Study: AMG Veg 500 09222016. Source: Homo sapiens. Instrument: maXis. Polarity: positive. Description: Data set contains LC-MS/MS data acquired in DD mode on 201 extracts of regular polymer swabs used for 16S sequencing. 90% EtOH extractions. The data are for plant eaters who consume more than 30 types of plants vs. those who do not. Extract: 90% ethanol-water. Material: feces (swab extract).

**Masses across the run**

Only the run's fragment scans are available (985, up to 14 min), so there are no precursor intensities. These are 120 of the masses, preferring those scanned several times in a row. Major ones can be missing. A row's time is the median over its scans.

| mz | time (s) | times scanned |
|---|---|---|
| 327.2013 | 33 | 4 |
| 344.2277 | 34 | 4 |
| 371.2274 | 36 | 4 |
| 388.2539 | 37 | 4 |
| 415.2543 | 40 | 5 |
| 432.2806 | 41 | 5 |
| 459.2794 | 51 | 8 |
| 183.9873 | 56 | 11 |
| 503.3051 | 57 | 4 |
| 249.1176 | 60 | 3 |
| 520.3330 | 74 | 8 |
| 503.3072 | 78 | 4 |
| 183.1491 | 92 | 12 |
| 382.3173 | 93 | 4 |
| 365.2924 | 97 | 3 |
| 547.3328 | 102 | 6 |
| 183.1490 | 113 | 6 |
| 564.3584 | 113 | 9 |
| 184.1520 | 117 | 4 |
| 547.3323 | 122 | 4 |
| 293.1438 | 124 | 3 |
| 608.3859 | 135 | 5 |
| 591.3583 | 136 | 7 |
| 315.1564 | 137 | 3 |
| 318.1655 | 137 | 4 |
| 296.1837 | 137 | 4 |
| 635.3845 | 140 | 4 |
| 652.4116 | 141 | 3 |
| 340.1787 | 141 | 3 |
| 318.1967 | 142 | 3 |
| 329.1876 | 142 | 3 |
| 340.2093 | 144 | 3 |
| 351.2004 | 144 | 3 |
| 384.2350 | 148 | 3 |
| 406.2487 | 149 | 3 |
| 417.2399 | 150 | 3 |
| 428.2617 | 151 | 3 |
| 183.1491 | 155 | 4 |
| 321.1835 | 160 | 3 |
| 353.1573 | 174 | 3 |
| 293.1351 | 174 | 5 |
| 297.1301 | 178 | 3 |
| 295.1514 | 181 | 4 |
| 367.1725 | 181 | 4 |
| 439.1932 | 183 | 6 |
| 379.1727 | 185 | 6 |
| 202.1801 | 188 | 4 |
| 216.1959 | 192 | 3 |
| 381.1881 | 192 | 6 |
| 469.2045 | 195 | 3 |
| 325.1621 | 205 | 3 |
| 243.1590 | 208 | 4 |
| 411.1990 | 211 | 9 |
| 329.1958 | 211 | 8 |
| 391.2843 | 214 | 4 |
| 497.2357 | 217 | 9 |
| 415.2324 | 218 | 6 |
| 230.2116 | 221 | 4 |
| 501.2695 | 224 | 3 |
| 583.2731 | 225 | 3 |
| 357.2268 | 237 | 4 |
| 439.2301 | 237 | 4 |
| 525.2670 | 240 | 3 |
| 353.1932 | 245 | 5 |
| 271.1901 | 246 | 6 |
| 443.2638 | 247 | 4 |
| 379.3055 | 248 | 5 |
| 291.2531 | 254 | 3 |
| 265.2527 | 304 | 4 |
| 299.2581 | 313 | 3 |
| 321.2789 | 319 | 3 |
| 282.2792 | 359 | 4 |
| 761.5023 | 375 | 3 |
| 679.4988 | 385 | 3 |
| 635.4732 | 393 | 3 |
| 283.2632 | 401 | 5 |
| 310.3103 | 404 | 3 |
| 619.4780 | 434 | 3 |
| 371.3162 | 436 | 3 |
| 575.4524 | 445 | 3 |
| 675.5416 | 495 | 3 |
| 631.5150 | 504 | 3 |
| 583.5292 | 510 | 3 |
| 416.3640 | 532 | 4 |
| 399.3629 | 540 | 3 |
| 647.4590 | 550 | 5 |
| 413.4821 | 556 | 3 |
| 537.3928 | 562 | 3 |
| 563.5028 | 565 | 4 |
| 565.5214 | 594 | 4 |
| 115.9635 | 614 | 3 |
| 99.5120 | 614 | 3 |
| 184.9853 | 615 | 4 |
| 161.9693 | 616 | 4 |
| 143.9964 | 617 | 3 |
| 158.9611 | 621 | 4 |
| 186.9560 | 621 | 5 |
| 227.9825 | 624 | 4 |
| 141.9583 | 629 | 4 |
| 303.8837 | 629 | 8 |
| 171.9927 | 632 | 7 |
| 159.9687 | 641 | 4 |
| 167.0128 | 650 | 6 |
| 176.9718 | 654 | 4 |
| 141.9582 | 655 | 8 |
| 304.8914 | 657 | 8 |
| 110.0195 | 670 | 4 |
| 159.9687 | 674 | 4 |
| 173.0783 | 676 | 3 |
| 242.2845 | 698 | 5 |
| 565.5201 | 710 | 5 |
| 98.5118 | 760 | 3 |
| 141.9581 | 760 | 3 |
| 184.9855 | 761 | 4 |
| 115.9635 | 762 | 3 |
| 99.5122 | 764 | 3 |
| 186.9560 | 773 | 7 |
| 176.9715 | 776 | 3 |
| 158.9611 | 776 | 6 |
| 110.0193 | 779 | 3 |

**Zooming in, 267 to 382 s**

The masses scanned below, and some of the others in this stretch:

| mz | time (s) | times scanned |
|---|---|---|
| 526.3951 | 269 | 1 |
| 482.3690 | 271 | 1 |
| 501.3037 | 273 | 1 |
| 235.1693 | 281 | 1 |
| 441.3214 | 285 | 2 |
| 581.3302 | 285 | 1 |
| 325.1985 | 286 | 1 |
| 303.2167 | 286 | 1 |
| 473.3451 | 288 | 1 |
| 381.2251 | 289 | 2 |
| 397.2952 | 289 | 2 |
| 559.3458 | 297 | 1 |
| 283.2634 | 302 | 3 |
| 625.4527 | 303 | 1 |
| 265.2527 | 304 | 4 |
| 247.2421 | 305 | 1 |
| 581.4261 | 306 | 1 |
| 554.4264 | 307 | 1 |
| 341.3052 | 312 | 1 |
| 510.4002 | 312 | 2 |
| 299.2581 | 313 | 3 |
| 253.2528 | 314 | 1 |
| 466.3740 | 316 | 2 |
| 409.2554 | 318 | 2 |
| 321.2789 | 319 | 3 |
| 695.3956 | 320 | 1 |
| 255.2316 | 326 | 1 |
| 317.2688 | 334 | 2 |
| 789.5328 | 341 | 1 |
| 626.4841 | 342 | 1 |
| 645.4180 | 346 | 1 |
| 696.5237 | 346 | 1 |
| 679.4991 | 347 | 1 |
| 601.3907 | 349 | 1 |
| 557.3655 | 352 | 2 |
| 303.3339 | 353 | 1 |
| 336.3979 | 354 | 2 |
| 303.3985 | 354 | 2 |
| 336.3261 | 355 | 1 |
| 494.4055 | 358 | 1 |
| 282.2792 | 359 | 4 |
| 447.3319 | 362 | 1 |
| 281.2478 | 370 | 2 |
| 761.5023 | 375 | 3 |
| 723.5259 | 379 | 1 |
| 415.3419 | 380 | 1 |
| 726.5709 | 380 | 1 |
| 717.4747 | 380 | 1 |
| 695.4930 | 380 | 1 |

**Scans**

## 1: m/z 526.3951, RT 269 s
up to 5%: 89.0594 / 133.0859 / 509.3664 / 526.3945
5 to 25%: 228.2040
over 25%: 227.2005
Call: [M+NH4]+ of C26H52O9; probably CCCCCCCCCCCC(=O)OCCOCCOCCOCCOCCOCCOCCO or a near isomer.
Peak formulas, by exact mass: 227.2005 C14H27O2+; 526.3945 C26H56NO9+ (precursor)

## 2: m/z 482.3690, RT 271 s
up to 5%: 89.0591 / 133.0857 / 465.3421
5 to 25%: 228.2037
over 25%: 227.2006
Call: [M+NH4]+ of C24H48O8; probably CCCCCCCCCCCC(=O)OCCOCCOCCOCCOCCOCCO or a near isomer.
Peak formulas, by exact mass: 227.2006 C14H27O2+

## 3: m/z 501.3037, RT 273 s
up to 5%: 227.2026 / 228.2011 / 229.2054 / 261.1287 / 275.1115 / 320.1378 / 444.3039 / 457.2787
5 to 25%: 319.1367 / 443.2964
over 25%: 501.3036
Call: [M+Na]+ of C24H46O9; probably CCCCCCCCCCCC(=O)OCCOCCOCCOCCOCCOCC(=O)O or a near isomer.
Peak formulas, by exact mass: 261.1287 C10H22NaO6+; 275.1115 C12H19O7+; 443.2964 C22H44NaO7+ loss of C2H2O2; 501.3036 C24H46NaO9+ (precursor)

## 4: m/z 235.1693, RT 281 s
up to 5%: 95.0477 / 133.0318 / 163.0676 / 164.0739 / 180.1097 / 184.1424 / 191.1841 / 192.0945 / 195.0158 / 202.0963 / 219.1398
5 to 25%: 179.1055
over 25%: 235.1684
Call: [M+H]+ of C15H22O2; best candidate, uncertain: 3,5-Ditert-butyl-4-hydroxybenzaldehyde, CC(C)(C)c1cc(C=O)cc(C(C)(C)C)c1O. This scan alone may not settle the call.
Peak formulas, by exact mass: 179.1055 C11H15O2+ loss of C4H8; 235.1684 C15H23O2+ (precursor)
Candidates for C15H22O2 [M+H]+, with the chance of each: 3,5-Ditert-butyl-4-hydroxybenzaldehyde, CC(C)(C)c1cc(C=O)cc(C(C)(C)C)c1O (0.68); 3,5-Di-tert-butylsalicylaldehyde, CC(C)(C)c1cc(C=O)c(O)c(C(C)(C)C)c1 (0.17); not listed (0.15)

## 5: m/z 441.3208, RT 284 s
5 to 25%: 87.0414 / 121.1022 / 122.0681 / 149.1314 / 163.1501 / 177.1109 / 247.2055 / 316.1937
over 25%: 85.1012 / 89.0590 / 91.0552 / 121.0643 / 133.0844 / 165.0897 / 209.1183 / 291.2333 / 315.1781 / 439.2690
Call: Best ion formula, uncertain: C25H45O6+. This scan alone may not settle the call.

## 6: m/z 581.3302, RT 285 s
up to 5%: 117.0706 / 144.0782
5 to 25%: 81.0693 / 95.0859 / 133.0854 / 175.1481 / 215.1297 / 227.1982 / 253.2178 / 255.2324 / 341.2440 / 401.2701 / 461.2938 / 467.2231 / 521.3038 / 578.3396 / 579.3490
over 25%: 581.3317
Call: Small ions: 95.0859 C7H11+, 81.0693 C6H9+. Formula: undetermined. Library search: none.

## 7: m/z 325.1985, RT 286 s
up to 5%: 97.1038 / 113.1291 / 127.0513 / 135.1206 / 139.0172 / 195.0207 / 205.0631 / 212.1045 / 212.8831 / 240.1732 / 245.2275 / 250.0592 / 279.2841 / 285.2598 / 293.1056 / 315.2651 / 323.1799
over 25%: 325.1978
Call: Best ion formula, uncertain: C16H30NaO5+. This ion alone may not settle the call.

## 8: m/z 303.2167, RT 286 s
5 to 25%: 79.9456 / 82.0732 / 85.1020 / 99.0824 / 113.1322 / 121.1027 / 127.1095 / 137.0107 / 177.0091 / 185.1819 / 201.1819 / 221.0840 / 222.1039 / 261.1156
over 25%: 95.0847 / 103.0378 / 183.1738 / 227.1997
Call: Best ion formula, uncertain: C16H31O5+. This scan alone may not settle the call.
Peak formulas, by exact mass: 95.0847 C7H11+; 103.0378 C4H7O3+; 113.1322 C8H17+; 183.1738 C12H23O+; 227.1997 C14H27O2+ loss of C2H4O3

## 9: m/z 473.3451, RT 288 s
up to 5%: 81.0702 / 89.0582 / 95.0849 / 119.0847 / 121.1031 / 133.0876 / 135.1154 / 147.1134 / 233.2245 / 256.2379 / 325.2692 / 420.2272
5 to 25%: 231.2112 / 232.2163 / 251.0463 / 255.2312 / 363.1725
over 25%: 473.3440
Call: Ion C24H50NaO7+, likely [M+Na]+ of C24H50O7; structure open. Likely class: Organooxygen compounds. This ion alone may not settle the call.
Peak formulas, by exact mass: 81.0702 C6H9+; 95.0849 C7H11+; 119.0847 C9H11+; 231.2112 C17H27+; 255.2312 C16H31O2+; 325.2692 C18H38NaO3+; 473.3440 C24H50NaO7+ (precursor)

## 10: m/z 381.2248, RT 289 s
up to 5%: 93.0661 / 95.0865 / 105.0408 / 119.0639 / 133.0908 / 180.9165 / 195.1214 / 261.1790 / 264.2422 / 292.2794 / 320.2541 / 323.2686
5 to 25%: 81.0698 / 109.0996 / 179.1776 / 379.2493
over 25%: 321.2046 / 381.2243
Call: Best ion formula, uncertain: C19H34NaO6+.

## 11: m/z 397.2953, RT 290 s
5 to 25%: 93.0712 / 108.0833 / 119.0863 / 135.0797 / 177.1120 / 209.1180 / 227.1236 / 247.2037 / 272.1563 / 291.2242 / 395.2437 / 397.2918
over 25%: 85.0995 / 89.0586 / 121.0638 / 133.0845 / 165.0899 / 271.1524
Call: Best ion formula, uncertain: C23H41O5+. This scan alone may not settle the call.
Peak formulas, by exact mass: 121.0638 C8H9O+; 135.0797 C9H11O+; 165.0899 C10H13O2+; 247.2037 C17H27O+; 271.1524 C14H23O5+; 397.2918 C23H41O5+ (precursor)
Candidates for C23H40O5 [M+H]+, with the chance of each: nonoxynol 4, CCCCCCCCCc1ccc(OCCOCCOCCOCCO)cc1 (0.11); not listed (0.89)

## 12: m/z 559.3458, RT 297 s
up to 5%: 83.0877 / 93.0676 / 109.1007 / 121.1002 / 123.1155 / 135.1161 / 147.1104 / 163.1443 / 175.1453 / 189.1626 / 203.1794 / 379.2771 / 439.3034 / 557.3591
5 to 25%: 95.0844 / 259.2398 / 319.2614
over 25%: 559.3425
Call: Small ions: 135.1161 C10H15+, 121.1002 C9H13+, 109.1007 C8H13+, 95.0844 C7H11+. Formula: undetermined. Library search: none.

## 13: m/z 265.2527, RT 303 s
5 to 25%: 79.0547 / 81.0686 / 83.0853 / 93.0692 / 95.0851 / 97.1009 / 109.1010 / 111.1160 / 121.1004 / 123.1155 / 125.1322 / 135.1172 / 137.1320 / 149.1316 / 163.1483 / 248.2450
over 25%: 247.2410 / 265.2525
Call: The ion is C18H33O+.
Peak formulas, by exact mass: 79.0547 C6H7+; 81.0686 C6H9+; 83.0853 C6H11+; 93.0692 C7H9+; 95.0851 C7H11+; 97.1009 C7H13+; 109.1010 C8H13+; 111.1160 C8H15+; 121.1004 C9H13+; 123.1155 C9H15+; 125.1322 C9H17+; 135.1172 C10H15+; 137.1320 C10H17+; 149.1316 C11H17+; 163.1483 C12H19+; 247.2410 C18H31+ loss of H2O; 265.2525 C18H33O+ (precursor)

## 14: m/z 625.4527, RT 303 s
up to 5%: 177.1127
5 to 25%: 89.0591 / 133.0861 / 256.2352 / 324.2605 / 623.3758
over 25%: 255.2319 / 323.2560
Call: Ion C32H65O11+, likely [M+H]+ of C32H64O11; structure open.
Peak formulas, by exact mass: 89.0591 C4H9O2+; 133.0861 C6H13O3+; 255.2319 C16H31O2+; 323.2560 C20H35O3+
Candidates for C32H64O11 [M+H]+, with the chance of each: CCCCCCCCCCCCCC(=O)OCCOCCOCCOCCOCCOCCOCCOCCOCCO (0.45); not listed (0.55)

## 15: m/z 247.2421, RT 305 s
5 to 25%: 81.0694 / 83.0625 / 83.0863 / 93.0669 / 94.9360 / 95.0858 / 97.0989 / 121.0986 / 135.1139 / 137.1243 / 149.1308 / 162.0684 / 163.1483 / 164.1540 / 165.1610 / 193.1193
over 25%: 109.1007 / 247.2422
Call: The ion is C18H31+.

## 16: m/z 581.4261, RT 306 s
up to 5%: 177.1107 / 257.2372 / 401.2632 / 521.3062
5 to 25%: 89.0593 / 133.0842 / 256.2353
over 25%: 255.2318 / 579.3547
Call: [M+H]+ of C30H60O10; a weak lead is CCCCCCCCCCCCCC(=O)OCCOCCOCCOCCOCCOCCOCCOCCO or something close to it. This scan alone may not settle the call.
Peak formulas, by exact mass: 89.0593 C4H9O2+; 255.2318 C16H31O2+

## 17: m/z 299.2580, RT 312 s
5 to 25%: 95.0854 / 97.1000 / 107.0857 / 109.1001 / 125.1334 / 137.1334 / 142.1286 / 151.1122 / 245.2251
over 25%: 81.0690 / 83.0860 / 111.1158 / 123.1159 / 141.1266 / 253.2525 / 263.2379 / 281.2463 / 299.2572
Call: The ion is C18H35O3+.
Peak formulas, by exact mass: 81.0690 C6H9+; 83.0860 C6H11+; 95.0854 C7H11+; 97.1000 C7H13+; 107.0857 C8H11+; 109.1001 C8H13+; 111.1158 C8H15+; 123.1159 C9H15+; 141.1266 C9H17O+; 151.1122 C10H15O+; 245.2251 C18H29+ loss of 3 H2O; 253.2525 C17H33O+ loss of CH2O2; 281.2463 C18H33O2+ loss of H2O; 299.2572 C18H35O3+ (precursor)

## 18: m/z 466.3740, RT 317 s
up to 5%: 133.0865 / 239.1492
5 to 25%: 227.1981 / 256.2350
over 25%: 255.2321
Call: [M+NH4]+ of C24H48O7; a weak lead is CCCCCCCCCCCCCC(=O)OCCOCCOCCOCCOCCO or something close to it. Likely class: Fatty Acyls.
Peak formulas, by exact mass: 255.2321 C16H31O2+

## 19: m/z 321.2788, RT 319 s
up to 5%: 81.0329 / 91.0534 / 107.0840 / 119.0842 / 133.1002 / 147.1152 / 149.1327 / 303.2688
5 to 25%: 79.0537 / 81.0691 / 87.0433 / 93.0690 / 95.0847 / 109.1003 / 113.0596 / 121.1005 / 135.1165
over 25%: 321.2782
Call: The ion is C21H37O2+.
Peak formulas, by exact mass: 79.0537 C6H7+; 81.0329 C5H5O+; 81.0691 C6H9+; 87.0433 C4H7O2+; 91.0534 C7H7+; 93.0690 C7H9+; 95.0847 C7H11+; 109.1003 C8H13+; 113.0596 C6H9O2+; 119.0842 C9H11+; 121.1005 C9H13+; 133.1002 C10H13+; 135.1165 C10H15+; 149.1327 C11H17+; 303.2688 C21H35O+ loss of H2O; 321.2782 C21H37O2+ (precursor)

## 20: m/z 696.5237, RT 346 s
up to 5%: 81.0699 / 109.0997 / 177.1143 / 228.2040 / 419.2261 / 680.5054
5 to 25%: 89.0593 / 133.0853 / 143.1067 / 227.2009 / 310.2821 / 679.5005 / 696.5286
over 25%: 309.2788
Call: [M+NH4]+ of C36H70O11; a weak lead is CCCCCCCCC=CCCCCCCCC(=O)OCCOCCOCCOCCOCCOCCOCCOCCOCCO or something close to it.
Peak formulas, by exact mass: 89.0593 C4H9O2+; 133.0853 C6H13O3+; 143.1067 C8H15O2+; 227.2009 C14H27O2+; 309.2788 C20H37O2+; 679.5005 C36H71O11+ loss of NH3; 696.5286 C36H74NO11+ (precursor)

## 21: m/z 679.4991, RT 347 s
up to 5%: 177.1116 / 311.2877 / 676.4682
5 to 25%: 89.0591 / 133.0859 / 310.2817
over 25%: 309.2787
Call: Comes out with scan 20, and together they fit one molecule, C36H70O11, as [M+NH4]+ there and [M+H]+ here. So this ion is probably C36H71O11+.
Peak formulas, by exact mass: 89.0591 C4H9O2+; 133.0859 C6H13O3+; 309.2787 C20H37O2+

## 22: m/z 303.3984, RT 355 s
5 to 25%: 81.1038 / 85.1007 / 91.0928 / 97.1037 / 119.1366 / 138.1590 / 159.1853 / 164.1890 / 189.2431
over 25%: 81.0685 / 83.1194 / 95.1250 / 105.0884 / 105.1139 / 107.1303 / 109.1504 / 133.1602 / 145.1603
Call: Small ions: 85.1007 C6H13+. Formula: undetermined. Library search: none.

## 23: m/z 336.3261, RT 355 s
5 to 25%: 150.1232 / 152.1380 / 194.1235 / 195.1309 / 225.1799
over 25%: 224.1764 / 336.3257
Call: Best ion formula, uncertain: C22H42NO+. This ion alone may not settle the call. Much of the strong signal is not assigned to this ion.

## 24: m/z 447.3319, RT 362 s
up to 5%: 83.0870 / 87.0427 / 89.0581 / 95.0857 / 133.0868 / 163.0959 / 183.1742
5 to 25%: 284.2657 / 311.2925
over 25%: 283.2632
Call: [M+H]+ of C24H46O7; a weak lead is 2-[2-[2-(2-hexadecanoyloxyethoxy)ethoxy]ethoxy]acetic acid, CCCCCCCCCCCCCCCC(=O)OCCOCCOCCOCC(=O)O or something close to it.
Peak formulas, by exact mass: 283.2632 C18H35O2+; 311.2925 C20H39O2+

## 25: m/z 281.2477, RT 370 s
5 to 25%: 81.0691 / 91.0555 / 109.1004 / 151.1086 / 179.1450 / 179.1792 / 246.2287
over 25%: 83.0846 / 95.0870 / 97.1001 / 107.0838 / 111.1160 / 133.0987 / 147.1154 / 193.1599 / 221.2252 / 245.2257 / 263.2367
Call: The ion is C18H33O2+.
Peak formulas, by exact mass: 81.0691 C6H9+; 83.0846 C6H11+; 97.1001 C7H13+; 109.1004 C8H13+; 111.1160 C8H15+; 147.1154 C11H15+; 179.1792 C13H23+; 221.2252 C16H29+ loss of C2H4O2; 245.2257 C18H29+ loss of 2 H2O; 263.2367 C18H31O+ loss of H2O

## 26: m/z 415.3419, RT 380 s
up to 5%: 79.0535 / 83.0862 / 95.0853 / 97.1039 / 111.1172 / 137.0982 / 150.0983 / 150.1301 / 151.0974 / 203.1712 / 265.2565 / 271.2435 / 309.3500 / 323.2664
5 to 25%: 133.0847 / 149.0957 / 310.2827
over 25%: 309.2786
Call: Ion C24H47O5+, likely [M+H]+ of C24H46O5; structure open.
Peak formulas, by exact mass: 79.0535 C6H7+; 83.0862 C6H11+; 95.0853 C7H11+; 149.0957 C10H13O+; 309.2786 C20H37O2+
Candidates for C24H46O5 [M+H]+, with the chance of each: 2-[2-(2-hydroxyethoxy)ethoxy]ethyl (Z)-octadec-9-enoate, CCCCCCCCC=CCCCCCCCC(=O)OCCOCCOCCO (0.38); 1-(2,3-dihydroxypropoxy)propan-2-yl (Z)-octadec-9-enoate, CCCCCCCCC=CCCCCCCCC(=O)OC(C)COCC(O)CO (0.05); [4-hydroxy-2,3-bis(hydroxymethyl)butyl] octadec-9-enoate, CCCCCCCCC=CCCCCCCCC(=O)OCC(CO)C(CO)CO (0.04); CCCCCCCCC=CCCCCCCCC(=O)OCCC(CO)(CO)CO (0.04); 3-(2,3-dihydroxypropoxy)propyl (Z)-octadec-9-enoate, CCCCCCCCC=CCCCCCCCC(=O)OCCCOCC(O)CO (0.04); not listed (0.45)

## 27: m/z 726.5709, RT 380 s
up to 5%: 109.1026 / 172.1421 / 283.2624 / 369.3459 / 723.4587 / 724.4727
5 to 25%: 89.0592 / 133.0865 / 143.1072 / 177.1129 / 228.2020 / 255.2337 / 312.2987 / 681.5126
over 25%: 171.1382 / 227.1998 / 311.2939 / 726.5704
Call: Ion C38H80NO11+, likely [M+NH4]+ of C38H76O11; structure open.
Peak formulas, by exact mass: 171.1382 C10H19O2+; 227.1998 C14H27O2+; 283.2624 C18H35O2+; 311.2939 C20H39O2+; 681.5126 C36H73O11+ loss of C2H7N; 726.5704 C38H80NO11+ (precursor)
Candidates for C38H76O11 [M+NH4]+, with the chance of each: CCCCCCCCCCCCCCCCCC(=O)OCCOCCOCCOCCOCCOCCOCCOCCOCCOCC (0.49); CCCCCCCCCCCCOCCOCCOCCOCCOCCOCCOCCOCCOCCOC(=O)CCCCCCC (0.10); CCCCCCCCC=CCCCCCCCCOCCOCCOCCOCCOCCOCCOCCOCCOCCOCCO (0.09); CCCCCCCCCCCC(=O)OCCOCCOCCOCCOCCOCCOCCOCCOCCOCCCCCCCC (0.03); not listed (0.29)

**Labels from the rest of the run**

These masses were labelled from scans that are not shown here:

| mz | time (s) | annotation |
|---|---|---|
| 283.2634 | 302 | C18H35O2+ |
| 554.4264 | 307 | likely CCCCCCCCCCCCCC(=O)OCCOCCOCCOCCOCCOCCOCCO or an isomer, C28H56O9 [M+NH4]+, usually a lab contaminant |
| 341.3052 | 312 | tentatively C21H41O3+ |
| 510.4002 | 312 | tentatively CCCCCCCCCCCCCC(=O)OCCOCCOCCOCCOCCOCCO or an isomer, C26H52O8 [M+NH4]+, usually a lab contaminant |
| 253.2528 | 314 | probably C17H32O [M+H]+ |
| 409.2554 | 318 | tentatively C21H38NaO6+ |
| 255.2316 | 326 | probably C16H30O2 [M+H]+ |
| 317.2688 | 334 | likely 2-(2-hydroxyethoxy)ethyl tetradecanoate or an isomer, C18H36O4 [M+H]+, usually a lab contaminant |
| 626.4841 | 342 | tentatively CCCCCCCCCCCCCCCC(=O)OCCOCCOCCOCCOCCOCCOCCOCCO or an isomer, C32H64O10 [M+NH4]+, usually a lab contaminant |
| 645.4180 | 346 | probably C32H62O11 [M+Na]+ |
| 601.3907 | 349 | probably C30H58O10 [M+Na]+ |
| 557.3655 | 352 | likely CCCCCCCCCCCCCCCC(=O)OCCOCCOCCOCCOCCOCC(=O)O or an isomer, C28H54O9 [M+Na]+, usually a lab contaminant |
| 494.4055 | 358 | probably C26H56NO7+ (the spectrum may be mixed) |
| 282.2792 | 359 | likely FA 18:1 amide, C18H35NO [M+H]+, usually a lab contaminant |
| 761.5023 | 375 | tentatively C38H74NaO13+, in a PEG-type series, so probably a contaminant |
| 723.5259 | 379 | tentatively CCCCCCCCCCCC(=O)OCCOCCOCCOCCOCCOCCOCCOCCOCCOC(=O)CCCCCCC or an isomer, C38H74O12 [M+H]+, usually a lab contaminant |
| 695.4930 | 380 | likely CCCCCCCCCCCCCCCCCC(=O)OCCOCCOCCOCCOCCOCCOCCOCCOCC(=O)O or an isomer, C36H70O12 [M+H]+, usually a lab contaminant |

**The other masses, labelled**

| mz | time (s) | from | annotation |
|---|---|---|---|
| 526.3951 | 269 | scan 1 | likely CCCCCCCCCCCC(=O)OCCOCCOCCOCCOCCOCCOCCO or an isomer, C26H52O9 [M+NH4]+, usually a lab contaminant |
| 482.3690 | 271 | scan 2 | likely CCCCCCCCCCCC(=O)OCCOCCOCCOCCOCCOCCO or an isomer, C24H48O8 [M+NH4]+, usually a lab contaminant |
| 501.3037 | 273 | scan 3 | likely CCCCCCCCCCCC(=O)OCCOCCOCCOCCOCCOCC(=O)O or an isomer, C24H46O9 [M+Na]+, usually a lab contaminant |
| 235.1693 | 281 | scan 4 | tentatively 3,5-Ditert-butyl-4-hydroxybenzaldehyde, C15H22O2 [M+H]+, usually a lab contaminant |
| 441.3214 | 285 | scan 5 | tentatively C25H45O6+ |
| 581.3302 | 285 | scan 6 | unknown |
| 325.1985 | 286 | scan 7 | tentatively C16H30NaO5+ |
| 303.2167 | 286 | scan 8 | tentatively C16H31O5+ |
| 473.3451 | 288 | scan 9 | probably C24H50O7 [M+Na]+ |
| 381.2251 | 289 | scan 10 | tentatively C19H34NaO6+ |
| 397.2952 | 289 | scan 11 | tentatively C23H41O5+ |
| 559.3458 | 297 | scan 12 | unknown |
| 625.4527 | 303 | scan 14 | probably C32H64O11 [M+H]+ |
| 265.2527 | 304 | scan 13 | C18H33O+ |
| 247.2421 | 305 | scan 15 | probably C18H31+ |
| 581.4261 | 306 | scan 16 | tentatively CCCCCCCCCCCCCC(=O)OCCOCCOCCOCCOCCOCCOCCOCCO or an isomer, C30H60O10 [M+H]+, usually a lab contaminant |
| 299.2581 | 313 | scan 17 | C18H35O3+ |
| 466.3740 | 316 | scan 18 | tentatively CCCCCCCCCCCCCC(=O)OCCOCCOCCOCCOCCO or an isomer, C24H48O7 [M+NH4]+, usually a lab contaminant |
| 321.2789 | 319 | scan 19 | C21H37O2+ |
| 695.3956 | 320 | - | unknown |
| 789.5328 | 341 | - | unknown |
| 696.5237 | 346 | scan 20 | tentatively CCCCCCCCC=CCCCCCCCC(=O)OCCOCCOCCOCCOCCOCCOCCOCCOCCO or an isomer, C36H70O11 [M+NH4]+, usually a lab contaminant |
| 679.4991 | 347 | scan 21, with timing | probably [M+H]+ of the molecule that gives 696.5237 (C36H70O11), usually a lab contaminant |
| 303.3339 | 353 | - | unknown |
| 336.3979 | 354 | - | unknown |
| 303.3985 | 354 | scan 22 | unknown |
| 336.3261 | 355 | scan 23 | tentatively C22H42NO+ (the spectrum may be mixed) |
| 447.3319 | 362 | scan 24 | tentatively 2-[2-[2-(2-hexadecanoyloxyethoxy)ethoxy]ethoxy]acetic acid or an isomer, C24H46O7 [M+H]+, usually a lab contaminant |
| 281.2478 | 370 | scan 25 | C18H33O2+ |
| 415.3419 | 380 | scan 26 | probably C24H46O5 [M+H]+ |
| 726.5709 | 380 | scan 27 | probably C38H76O11 [M+NH4]+ |
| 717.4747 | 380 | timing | probably [M+Na]+ of the molecule that gives 695.4930 (C36H70O12), usually a lab contaminant |

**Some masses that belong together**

- At 346 s, 2 masses probably come from one molecule, tentatively CCCCCCCCC=CCCCCCCCC(=O)OCCOCCOCCOCCOCCOCCOCCOCCOCCO or an isomer (C36H70O11), usually a lab contaminant: 696.5237 [M+NH4]+ and 679.4991 [M+H]+.
- At 380 s, 2 masses probably come from one molecule, likely CCCCCCCCCCCCCCCCCC(=O)OCCOCCOCCOCCOCCOCCOCCOCCOCC(=O)O or an isomer (C36H70O12), usually a lab contaminant: 695.4930 [M+H]+ and 717.4747 [M+Na]+.